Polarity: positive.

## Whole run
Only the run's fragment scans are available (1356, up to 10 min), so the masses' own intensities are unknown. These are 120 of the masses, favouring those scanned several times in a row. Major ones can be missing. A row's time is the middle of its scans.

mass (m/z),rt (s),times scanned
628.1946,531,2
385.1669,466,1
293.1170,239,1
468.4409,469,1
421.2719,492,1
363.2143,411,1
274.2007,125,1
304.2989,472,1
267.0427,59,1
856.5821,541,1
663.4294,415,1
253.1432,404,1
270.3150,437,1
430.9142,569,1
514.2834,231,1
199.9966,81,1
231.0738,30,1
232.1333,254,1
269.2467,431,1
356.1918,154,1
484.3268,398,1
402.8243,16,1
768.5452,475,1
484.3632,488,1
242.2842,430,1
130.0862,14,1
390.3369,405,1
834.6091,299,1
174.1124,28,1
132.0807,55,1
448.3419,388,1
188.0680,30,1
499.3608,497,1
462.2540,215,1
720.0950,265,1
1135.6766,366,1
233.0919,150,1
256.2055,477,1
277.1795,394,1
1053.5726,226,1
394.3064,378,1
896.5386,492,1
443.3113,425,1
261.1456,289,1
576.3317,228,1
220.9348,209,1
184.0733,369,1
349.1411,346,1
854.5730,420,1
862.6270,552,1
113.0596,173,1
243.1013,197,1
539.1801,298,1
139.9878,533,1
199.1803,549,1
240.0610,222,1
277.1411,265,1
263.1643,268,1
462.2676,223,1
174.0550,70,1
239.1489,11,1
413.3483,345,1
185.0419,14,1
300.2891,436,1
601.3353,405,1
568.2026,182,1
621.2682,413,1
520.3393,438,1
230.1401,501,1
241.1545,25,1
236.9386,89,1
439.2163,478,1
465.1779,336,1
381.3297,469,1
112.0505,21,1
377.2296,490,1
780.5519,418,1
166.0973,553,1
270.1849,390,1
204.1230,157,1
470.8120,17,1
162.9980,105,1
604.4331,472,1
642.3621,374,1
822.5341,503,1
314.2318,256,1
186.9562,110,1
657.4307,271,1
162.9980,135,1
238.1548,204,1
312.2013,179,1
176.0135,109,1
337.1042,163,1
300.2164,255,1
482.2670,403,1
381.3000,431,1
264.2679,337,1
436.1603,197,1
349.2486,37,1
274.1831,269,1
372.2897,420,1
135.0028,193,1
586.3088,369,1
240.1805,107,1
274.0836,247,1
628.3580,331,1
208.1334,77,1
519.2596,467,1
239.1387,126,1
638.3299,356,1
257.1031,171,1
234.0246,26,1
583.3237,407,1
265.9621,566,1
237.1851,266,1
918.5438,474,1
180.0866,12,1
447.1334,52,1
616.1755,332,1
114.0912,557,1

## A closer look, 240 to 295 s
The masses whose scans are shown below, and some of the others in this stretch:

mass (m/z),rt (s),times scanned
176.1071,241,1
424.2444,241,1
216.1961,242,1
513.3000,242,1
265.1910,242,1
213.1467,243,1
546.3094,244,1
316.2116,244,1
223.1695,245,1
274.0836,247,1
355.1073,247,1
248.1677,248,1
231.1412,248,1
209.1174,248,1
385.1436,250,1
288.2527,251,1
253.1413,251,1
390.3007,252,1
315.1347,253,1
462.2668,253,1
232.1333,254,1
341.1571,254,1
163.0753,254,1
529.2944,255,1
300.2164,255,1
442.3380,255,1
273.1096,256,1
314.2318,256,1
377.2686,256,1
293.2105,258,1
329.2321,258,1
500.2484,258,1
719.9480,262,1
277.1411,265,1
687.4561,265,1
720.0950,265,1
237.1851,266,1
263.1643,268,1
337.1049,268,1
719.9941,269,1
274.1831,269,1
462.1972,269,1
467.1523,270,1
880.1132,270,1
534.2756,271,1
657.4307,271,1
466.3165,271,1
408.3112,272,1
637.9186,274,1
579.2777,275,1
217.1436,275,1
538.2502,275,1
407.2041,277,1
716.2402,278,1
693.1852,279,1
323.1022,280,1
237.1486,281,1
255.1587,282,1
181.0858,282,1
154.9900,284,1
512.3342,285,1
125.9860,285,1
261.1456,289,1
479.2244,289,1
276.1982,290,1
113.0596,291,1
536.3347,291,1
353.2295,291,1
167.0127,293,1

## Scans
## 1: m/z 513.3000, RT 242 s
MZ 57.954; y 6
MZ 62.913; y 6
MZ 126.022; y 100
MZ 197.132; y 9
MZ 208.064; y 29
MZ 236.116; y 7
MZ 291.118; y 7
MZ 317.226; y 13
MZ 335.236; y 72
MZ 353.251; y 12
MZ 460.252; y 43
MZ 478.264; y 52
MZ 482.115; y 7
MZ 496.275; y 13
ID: Likely formula C26H41NO6S ([M+NH4]+, ion C26H45N2O6S+). Estimated probability 0.96.
Assigned peaks: m/z 126.022 C2H8NO3S+; m/z 197.132 C15H17+; m/z 208.064 C7H14NO4S+; m/z 353.251 C21H37O2S+; m/z 460.252 C26H38NO4S+ (loss of 2 H2O + NH3); m/z 478.264 C26H40NO5S+ (loss of H2O + NH3); m/z 496.275 C26H42NO6S+ (loss of NH3)
Structure candidates for C26H41NO6S [M+NH4]+, most likely first: CC(CCC(=O)NCCS(=O)(=O)O)C1CCC2C3C(O)CC4=CC(=O)CCC4(C)C3CCC12C 0.13; other 0.87

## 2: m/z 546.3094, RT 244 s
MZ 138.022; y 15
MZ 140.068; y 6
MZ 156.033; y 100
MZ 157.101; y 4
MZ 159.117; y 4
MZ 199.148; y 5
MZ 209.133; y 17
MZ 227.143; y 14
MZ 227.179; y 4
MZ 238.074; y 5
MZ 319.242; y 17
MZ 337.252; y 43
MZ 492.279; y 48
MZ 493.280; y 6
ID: Likely formula C27H47NO8S ([M+H]+, ion C27H48NO8S+). Estimated probability 0.95.
Assigned peaks: m/z 138.022 C3H8NO3S+; m/z 156.033 C3H10NO4S+; m/z 157.101 C12H13+; m/z 199.148 C15H19+; m/z 209.133 C16H17+; m/z 227.143 C16H19O+; m/z 238.074 C8H16NO5S+; m/z 319.242 C24H31+; m/z 337.252 C24H33O+; m/z 492.279 C27H42NO5S+ (loss of 3 H2O)
Structure candidates for C27H47NO8S [M+H]+, most likely first: CC(CCC(=O)NC(CO)CS(=O)(=O)O)C1CCC2C3C(O)CC4CC(O)CCC4(C)C3CC(O)C12C 0.45; CC(CCC(=O)NCC(O)CS(=O)(=O)O)C1CCC2C3C(O)CC4CC(O)CCC4(C)C3CC(O)C12C (in silico) 0.07; other 0.48

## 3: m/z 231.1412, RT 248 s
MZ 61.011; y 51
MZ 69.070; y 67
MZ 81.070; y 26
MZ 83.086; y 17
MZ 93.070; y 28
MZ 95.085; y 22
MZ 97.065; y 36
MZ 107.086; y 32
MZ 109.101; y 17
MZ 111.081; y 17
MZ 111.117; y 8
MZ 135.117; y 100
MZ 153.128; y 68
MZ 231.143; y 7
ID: The ion is C12H23O2S+. Estimated probability 0.99.
Assigned peaks: m/z 61.011 C2H5S+; m/z 69.070 C5H9+; m/z 81.070 C6H9+; m/z 83.086 C6H11+; m/z 93.070 C7H9+; m/z 95.085 C7H11+; m/z 97.065 C6H9O+; m/z 107.086 C8H11+; m/z 109.101 C8H13+; m/z 111.081 C7H11O+; m/z 111.117 C8H15+; m/z 135.117 C10H15+; m/z 153.128 C10H17O+ (loss of C2H6OS); m/z 231.143 C12H23O2S+ precursor

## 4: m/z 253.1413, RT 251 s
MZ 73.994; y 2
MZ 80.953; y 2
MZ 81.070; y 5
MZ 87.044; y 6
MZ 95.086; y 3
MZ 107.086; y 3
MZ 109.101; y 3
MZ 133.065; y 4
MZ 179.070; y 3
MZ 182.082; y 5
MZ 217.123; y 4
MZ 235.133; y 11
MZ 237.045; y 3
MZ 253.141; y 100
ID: The ion is C12H22NaO4+. Another ion of the same compound would help confirm this.

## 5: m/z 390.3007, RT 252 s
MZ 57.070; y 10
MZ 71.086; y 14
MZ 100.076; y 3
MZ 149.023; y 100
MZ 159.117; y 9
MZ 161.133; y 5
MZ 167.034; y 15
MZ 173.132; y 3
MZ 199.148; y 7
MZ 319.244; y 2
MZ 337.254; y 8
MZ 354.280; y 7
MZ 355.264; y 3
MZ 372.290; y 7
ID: The ion is C24H40NO3+. Estimated probability 0.99.
Assigned peaks: m/z 57.070 C4H9+; m/z 71.086 C5H11+; m/z 149.023 C8H5O3+; m/z 159.117 C12H15+; m/z 161.133 C12H17+; m/z 199.148 C15H19+; m/z 337.254 C24H33O+ (loss of 2 H2O + NH3); m/z 354.280 C24H36NO+ (loss of 2 H2O); m/z 372.290 C24H38NO2+ (loss of H2O)

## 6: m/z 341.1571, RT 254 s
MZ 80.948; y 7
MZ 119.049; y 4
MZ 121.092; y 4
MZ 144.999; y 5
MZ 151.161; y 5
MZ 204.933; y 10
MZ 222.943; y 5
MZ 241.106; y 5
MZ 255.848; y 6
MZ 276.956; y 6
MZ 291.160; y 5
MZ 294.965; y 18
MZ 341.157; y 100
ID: Best ion formula, uncertain: C15H26NaO7+. The call may need more than this one scan.

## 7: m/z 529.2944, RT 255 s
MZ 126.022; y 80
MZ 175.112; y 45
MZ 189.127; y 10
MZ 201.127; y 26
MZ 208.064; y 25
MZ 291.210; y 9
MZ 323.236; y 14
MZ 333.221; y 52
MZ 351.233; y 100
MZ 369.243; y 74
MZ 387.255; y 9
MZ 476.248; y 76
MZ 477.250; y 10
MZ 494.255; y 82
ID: Likely formula C26H41NO7S ([M+NH4]+, ion C26H45N2O7S+). Estimated probability 0.92. Likely class: Steroids and steroid derivatives.
Assigned peaks: m/z 126.022 C2H8NO3S+; m/z 175.112 C12H15O+; m/z 189.127 C13H17O+; m/z 201.127 C14H17O+; m/z 208.064 C7H14NO4S+; m/z 291.210 C14H31N2O2S+; m/z 387.255 C21H39O4S+; m/z 476.248 C26H38NO5S+ (loss of 2 H2O + NH3); m/z 494.255 C26H40NO6S+ (loss of H2O + NH3)

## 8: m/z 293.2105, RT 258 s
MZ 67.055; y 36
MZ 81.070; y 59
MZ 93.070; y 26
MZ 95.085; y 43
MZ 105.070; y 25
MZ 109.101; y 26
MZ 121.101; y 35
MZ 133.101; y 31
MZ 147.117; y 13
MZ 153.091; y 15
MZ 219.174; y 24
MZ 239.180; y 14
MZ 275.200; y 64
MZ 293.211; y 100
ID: The ion is C18H29O3+. Estimated probability 1.00.
Assigned peaks: m/z 67.055 C5H7+; m/z 81.070 C6H9+; m/z 93.070 C7H9+; m/z 95.085 C7H11+; m/z 105.070 C8H9+; m/z 109.101 C8H13+; m/z 121.101 C9H13+; m/z 133.101 C10H13+; m/z 147.117 C11H15+; m/z 153.091 C9H13O2+; m/z 219.174 C15H23O+ (loss of C3H6O2); m/z 239.180 C18H23+ (loss of 3 H2O); m/z 275.200 C18H27O2+ (loss of H2O); m/z 293.211 C18H29O3+ precursor

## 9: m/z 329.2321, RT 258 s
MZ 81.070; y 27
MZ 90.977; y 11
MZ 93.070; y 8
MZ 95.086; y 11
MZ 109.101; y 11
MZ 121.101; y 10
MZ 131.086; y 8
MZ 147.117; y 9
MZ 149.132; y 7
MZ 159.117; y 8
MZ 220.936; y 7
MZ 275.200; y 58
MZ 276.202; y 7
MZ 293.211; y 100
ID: The ion is C18H33O5+. Estimated probability 1.00.
Assigned peaks: m/z 81.070 C6H9+; m/z 93.070 C7H9+; m/z 95.086 C7H11+; m/z 109.101 C8H13+; m/z 121.101 C9H13+; m/z 131.086 C10H11+; m/z 147.117 C11H15+; m/z 149.132 C11H17+; m/z 159.117 C12H15+; m/z 275.200 C18H27O2+ (loss of 3 H2O); m/z 293.211 C18H29O3+ (loss of 2 H2O)

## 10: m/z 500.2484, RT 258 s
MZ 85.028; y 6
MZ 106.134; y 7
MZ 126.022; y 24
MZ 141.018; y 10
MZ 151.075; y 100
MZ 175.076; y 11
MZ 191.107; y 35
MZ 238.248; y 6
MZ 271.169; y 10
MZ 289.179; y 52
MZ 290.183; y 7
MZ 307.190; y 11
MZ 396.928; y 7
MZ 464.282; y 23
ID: Likely formula C24H34O10 ([M+NH4]+, ion C24H38NO10+). Estimated probability 0.96.
Assigned peaks: m/z 85.028 C4H5O2+; m/z 141.018 C6H5O4+; m/z 151.075 C9H11O2+; m/z 175.076 C11H11O2+; m/z 191.107 C12H15O2+; m/z 271.169 C18H23O2+; m/z 289.179 C18H25O3+; m/z 307.190 C18H27O4+

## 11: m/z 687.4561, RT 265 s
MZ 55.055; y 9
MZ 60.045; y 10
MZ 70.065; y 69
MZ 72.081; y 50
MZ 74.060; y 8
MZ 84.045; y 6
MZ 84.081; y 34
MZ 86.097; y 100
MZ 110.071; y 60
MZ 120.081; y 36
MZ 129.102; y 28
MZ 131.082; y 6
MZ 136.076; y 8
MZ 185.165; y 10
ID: Small ions: 136.076 C8H10NO+, 131.082 C5H11N2O2+, 129.102 C6H13N2O+, 120.081 C8H10N+, 110.071 C5H8N3+, 86.097 C5H12N+, 84.081 C5H10N+, 84.045 C4H6NO+, 74.060 C3H8NO+, 72.081 C4H10N+, 70.065 C4H8N+, 60.045 C2H6NO+, 55.055 C4H7+. Formula: undetermined. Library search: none.

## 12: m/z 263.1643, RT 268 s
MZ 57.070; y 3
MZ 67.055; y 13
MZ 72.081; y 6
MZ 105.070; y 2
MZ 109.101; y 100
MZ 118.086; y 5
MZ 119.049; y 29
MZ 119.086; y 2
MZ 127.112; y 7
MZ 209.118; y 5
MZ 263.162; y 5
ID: Best ion formula, uncertain: C16H23O3+. Estimated probability 0.65.
Assigned peaks: m/z 67.055 C5H7+; m/z 109.101 C8H13+; m/z 119.049 C8H7O+; m/z 127.112 C8H15O+; m/z 209.118 C12H17O3+ (loss of C4H6); m/z 263.162 C16H23O3+ precursor

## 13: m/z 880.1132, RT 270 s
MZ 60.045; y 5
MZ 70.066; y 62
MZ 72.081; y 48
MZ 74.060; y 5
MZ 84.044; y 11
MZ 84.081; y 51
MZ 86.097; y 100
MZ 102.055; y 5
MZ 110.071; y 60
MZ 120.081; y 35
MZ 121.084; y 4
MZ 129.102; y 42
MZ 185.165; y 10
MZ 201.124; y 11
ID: Small ions: 129.102 C6H13N2O+, 120.081 C8H10N+, 110.071 C5H8N3+, 86.097 C5H12N+, 84.081 C5H10N+, 84.044 C4H6NO+, 74.060 C3H8NO+, 72.081 C4H10N+, 70.066 C4H8N+. Formula: undetermined. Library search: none.

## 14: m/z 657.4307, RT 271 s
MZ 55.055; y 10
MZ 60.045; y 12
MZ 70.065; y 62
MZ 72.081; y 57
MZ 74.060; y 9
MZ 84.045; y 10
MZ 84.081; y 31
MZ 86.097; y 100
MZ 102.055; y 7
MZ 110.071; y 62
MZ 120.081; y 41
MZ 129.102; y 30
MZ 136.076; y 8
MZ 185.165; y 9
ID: Small ions: 136.076 C8H10NO+, 129.102 C6H13N2O+, 120.081 C8H10N+, 110.071 C5H8N3+, 102.055 C4H8NO2+, 86.097 C5H12N+, 84.081 C5H10N+, 84.045 C4H6NO+, 74.060 C3H8NO+, 72.081 C4H10N+, 70.065 C4H8N+, 60.045 C2H6NO+, 55.055 C4H7+. Formula: undetermined. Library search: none.

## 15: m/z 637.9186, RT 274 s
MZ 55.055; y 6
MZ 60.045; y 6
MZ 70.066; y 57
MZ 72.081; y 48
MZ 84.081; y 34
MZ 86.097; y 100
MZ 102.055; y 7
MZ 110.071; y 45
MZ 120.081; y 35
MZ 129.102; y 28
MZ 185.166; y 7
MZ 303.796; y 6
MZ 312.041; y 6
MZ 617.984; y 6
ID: Small ions: 129.102 C6H13N2O+, 120.081 C8H10N+, 110.071 C5H8N3+, 102.055 C4H8NO2+, 86.097 C5H12N+, 84.081 C5H10N+, 72.081 C4H10N+, 70.066 C4H8N+, 60.045 C2H6NO+, 55.055 C4H7+. Formula: undetermined. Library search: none.

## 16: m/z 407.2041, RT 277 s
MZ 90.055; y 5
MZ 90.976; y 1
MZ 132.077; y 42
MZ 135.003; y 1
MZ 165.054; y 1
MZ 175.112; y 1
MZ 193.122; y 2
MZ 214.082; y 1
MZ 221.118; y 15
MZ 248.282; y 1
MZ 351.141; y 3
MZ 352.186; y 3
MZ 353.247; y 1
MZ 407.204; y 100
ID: Small ions: 90.055 C3H8NO2+. Formula: undetermined. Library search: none.

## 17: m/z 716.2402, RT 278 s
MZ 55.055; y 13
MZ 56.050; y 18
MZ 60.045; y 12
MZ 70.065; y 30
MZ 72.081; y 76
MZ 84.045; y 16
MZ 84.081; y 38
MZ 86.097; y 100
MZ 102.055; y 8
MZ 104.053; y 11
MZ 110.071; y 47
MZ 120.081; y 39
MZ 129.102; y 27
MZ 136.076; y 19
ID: Small ions: 136.076 C8H10NO+, 129.102 C6H13N2O+, 120.081 C8H10N+, 110.071 C5H8N3+, 102.055 C4H8NO2+, 86.097 C5H12N+, 84.081 C5H10N+, 84.045 C4H6NO+, 72.081 C4H10N+, 70.065 C4H8N+, 60.045 C2H6NO+, 56.050 C3H6N+, 55.055 C4H7+. Formula: undetermined. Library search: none.

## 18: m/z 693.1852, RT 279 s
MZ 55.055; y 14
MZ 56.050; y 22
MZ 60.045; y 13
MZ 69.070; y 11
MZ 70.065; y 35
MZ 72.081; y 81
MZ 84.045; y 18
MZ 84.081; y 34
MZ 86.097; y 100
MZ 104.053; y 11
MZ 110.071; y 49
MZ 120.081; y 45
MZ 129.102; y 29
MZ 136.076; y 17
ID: Small ions: 136.076 C8H10NO+, 129.102 C6H13N2O+, 120.081 C8H10N+, 110.071 C5H8N3+, 86.097 C5H12N+, 84.081 C5H10N+, 84.045 C4H6NO+, 72.081 C4H10N+, 70.065 C4H8N+, 69.070 C5H9+, 60.045 C2H6NO+, 56.050 C3H6N+, 55.055 C4H7+. Formula: undetermined. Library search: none.

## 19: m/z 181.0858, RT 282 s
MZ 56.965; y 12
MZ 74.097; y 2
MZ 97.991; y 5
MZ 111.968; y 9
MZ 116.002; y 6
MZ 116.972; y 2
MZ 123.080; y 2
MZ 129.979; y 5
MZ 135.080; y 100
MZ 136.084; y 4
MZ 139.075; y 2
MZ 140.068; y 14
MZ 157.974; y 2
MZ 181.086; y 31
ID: Likely formula C10H12O3 ([M+H]+, ion C10H13O3+). Estimated probability 0.95.
Assigned peaks: m/z 135.080 C9H11O+ (loss of CH2O2); m/z 181.086 C10H13O3+ precursor

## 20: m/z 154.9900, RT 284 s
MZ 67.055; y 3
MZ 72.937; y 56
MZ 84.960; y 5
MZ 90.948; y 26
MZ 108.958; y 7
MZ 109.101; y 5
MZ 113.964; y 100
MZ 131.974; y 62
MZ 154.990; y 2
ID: Likely inorganic or metal-containing ion. Estimated probability 0.80.

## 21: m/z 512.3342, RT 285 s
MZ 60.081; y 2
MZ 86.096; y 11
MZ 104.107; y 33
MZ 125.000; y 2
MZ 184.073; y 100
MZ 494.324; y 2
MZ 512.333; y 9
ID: Tentatively the lipid LPC 16:0;O (C24H50NO8P, [M+H]+). Estimated probability 0.98.
Assigned peaks: m/z 86.096 C5H12N+; m/z 104.107 C5H14NO+; m/z 184.073 C5H15NO4P+; m/z 512.333 C24H51NO8P+ precursor

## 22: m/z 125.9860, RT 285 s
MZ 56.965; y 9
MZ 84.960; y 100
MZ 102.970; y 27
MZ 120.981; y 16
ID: Probably not a sample metabolite as such: calcium adduct ion, CaC3H4NO2+. Estimated probability 0.65.

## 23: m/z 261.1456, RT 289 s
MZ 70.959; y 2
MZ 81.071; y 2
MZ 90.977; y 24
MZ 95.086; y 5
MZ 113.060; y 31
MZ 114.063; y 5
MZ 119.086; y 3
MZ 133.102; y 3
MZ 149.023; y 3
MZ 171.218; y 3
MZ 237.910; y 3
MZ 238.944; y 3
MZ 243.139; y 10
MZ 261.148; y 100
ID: Best ion formula, uncertain: C16H21O3+. Estimated probability 0.63.
Assigned peaks: m/z 81.071 C6H9+; m/z 95.086 C7H11+; m/z 113.060 C6H9O2+; m/z 119.086 C9H11+; m/z 133.102 C10H13+; m/z 149.023 C8H5O3+; m/z 243.139 C16H19O2+ (loss of H2O); m/z 261.148 C16H21O3+ precursor

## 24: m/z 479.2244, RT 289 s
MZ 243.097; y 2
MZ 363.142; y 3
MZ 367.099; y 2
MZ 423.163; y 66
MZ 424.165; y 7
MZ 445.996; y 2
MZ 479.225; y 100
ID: Best ion formula, uncertain: C23H36NaO9+. Another ion of the same compound would help confirm this. Estimated probability 0.53.
Assigned peaks: m/z 363.142 C17H24NaO7+; m/z 423.163 C19H28NaO9+ (loss of C4H8); m/z 479.225 C23H36NaO9+ precursor

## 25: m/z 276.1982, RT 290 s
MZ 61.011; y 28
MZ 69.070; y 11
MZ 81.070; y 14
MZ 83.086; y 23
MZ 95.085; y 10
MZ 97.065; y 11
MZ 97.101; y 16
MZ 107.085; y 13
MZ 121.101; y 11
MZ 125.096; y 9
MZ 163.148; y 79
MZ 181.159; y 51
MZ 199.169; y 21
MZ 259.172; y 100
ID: Mass differences fit NH3 to 259.172. Tentative formulas, best first: C14H30NO2S+ 0.57. If right, neutral C14H29NO2S, [M+H]+. Under C14H30NO2S+: peaks explained: 259.172 C14H27O2S+, 199.169 C12H23O2+, 181.159 C12H21O+, 163.148 C12H19+, 125.096 C8H13O+, 121.101 C9H13+, 107.085 C8H11+, 97.101 C7H13+, 97.065 C6H9O+, 95.085 C7H11+, 83.086 C6H11+, 81.070 C6H9+, 69.070 C5H9+, 61.011 C2H5S+. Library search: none.

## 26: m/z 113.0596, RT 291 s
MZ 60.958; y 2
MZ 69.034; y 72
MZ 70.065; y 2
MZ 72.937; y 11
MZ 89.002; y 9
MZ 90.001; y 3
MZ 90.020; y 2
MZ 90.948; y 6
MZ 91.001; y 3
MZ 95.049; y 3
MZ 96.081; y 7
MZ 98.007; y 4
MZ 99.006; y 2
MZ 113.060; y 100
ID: The ion is C6H9O2+. Estimated probability 0.98.
Assigned peaks: m/z 69.034 C4H5O+ (loss of C2H4O); m/z 95.049 C6H7O+ (loss of H2O); m/z 113.060 C6H9O2+ precursor
Structure candidates for C6H10O3 [M+H-H2O]+, most likely first: (Hydroxyethyl)methacrylate, C=C(C)C(=O)OCCO 0.42; other 0.58

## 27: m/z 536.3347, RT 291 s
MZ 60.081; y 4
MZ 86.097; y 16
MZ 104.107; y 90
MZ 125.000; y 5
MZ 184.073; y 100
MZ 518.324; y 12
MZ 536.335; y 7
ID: Tentatively the lipid LPC 18:2;O (C26H50NO8P, [M+H]+). Estimated probability 0.95.
Assigned peaks: m/z 60.081 C3H10N+; m/z 86.097 C5H12N+; m/z 104.107 C5H14NO+; m/z 125.000 C2H6O4P+; m/z 184.073 C5H15NO4P+; m/z 518.324 C26H49NO7P+ (loss of H2O); m/z 536.335 C26H51NO8P+ precursor

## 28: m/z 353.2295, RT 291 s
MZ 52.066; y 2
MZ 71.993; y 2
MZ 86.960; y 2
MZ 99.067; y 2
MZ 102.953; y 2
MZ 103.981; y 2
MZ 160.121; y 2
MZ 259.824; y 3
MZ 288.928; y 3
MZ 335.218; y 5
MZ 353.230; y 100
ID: Best ion formula, uncertain: C18H34NaO5+. A better scan would help confirm this.

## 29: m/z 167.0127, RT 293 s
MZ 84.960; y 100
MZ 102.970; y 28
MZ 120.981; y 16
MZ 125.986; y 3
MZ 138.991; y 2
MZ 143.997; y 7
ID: Likely inorganic or metal-containing ion. Estimated probability 0.80.

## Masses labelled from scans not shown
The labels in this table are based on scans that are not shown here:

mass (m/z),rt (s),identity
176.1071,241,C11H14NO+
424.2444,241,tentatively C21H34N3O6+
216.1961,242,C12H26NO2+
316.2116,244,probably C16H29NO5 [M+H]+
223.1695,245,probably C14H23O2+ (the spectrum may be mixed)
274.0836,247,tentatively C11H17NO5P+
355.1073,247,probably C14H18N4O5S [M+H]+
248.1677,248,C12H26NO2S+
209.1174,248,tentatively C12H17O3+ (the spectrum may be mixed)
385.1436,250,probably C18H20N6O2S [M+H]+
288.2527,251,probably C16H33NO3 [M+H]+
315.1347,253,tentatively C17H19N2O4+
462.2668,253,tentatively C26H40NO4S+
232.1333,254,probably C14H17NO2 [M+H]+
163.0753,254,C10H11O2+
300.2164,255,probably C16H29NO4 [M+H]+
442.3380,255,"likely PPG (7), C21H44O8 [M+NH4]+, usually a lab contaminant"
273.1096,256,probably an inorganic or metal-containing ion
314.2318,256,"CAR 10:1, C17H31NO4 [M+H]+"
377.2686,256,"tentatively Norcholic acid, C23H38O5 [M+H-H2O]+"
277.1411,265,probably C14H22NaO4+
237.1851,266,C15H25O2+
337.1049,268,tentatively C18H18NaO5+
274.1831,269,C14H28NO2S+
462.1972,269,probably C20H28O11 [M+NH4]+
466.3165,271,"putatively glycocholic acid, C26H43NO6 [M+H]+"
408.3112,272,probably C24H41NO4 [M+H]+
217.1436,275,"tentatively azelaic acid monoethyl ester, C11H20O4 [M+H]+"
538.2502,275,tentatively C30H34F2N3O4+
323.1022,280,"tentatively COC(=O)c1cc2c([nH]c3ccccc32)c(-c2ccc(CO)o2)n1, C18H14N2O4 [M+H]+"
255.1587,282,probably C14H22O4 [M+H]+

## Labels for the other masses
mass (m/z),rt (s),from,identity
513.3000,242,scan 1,probably C26H41NO6S [M+NH4]+
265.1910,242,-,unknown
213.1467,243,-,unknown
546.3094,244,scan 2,probably C27H47NO8S [M+H]+
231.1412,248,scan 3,C12H23O2S+
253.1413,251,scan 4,probably C12H22NaO4+
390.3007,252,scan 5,C24H40NO3+
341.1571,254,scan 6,tentatively C15H26NaO7+
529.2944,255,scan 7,probably C26H41NO7S [M+NH4]+
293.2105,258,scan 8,C18H29O3+
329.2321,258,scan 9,C18H33O5+
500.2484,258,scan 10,probably C24H34O10 [M+NH4]+
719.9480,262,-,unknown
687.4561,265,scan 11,unknown
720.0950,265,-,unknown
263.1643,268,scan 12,tentatively C16H23O3+
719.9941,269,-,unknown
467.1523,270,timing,probably [M+Na]+ of the molecule that gives 462.1972 (C20H28O11)
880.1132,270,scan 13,unknown
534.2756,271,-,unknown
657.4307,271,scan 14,unknown
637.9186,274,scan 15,unknown
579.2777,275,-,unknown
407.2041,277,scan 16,unknown
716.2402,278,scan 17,unknown
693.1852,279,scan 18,unknown
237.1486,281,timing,probably [M+H-H2O]+ of the molecule that gives 255.1587 (C14H22O4)
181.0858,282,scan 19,probably C10H12O3 [M+H]+
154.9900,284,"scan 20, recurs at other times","probably an inorganic or metal-containing ion (perhaps background, or a peak's tail)"
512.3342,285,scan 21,"tentatively LPC 16:0;O, C24H50NO8P [M+H]+"
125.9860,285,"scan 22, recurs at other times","probably a calcium adduct ion (perhaps background, or a peak's tail)"
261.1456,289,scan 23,tentatively C16H21O3+
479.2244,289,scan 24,tentatively C23H36NaO9+
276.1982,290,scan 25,unknown
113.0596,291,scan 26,C6H9O2+
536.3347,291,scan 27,"tentatively LPC 18:2;O, C26H50NO8P [M+H]+"
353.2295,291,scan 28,tentatively C18H34NaO5+
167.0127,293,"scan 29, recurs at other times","probably an inorganic or metal-containing ion (perhaps background, or a peak's tail)"

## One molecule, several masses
- At 269 s, 2 masses probably come from one molecule, C20H28O11: 462.1972 [M+NH4]+ and 467.1523 [M+Na]+.
- At 282 s, 2 masses probably come from one molecule, C14H22O4: 255.1587 [M+H]+ and 237.1486 [M+H-H2O]+.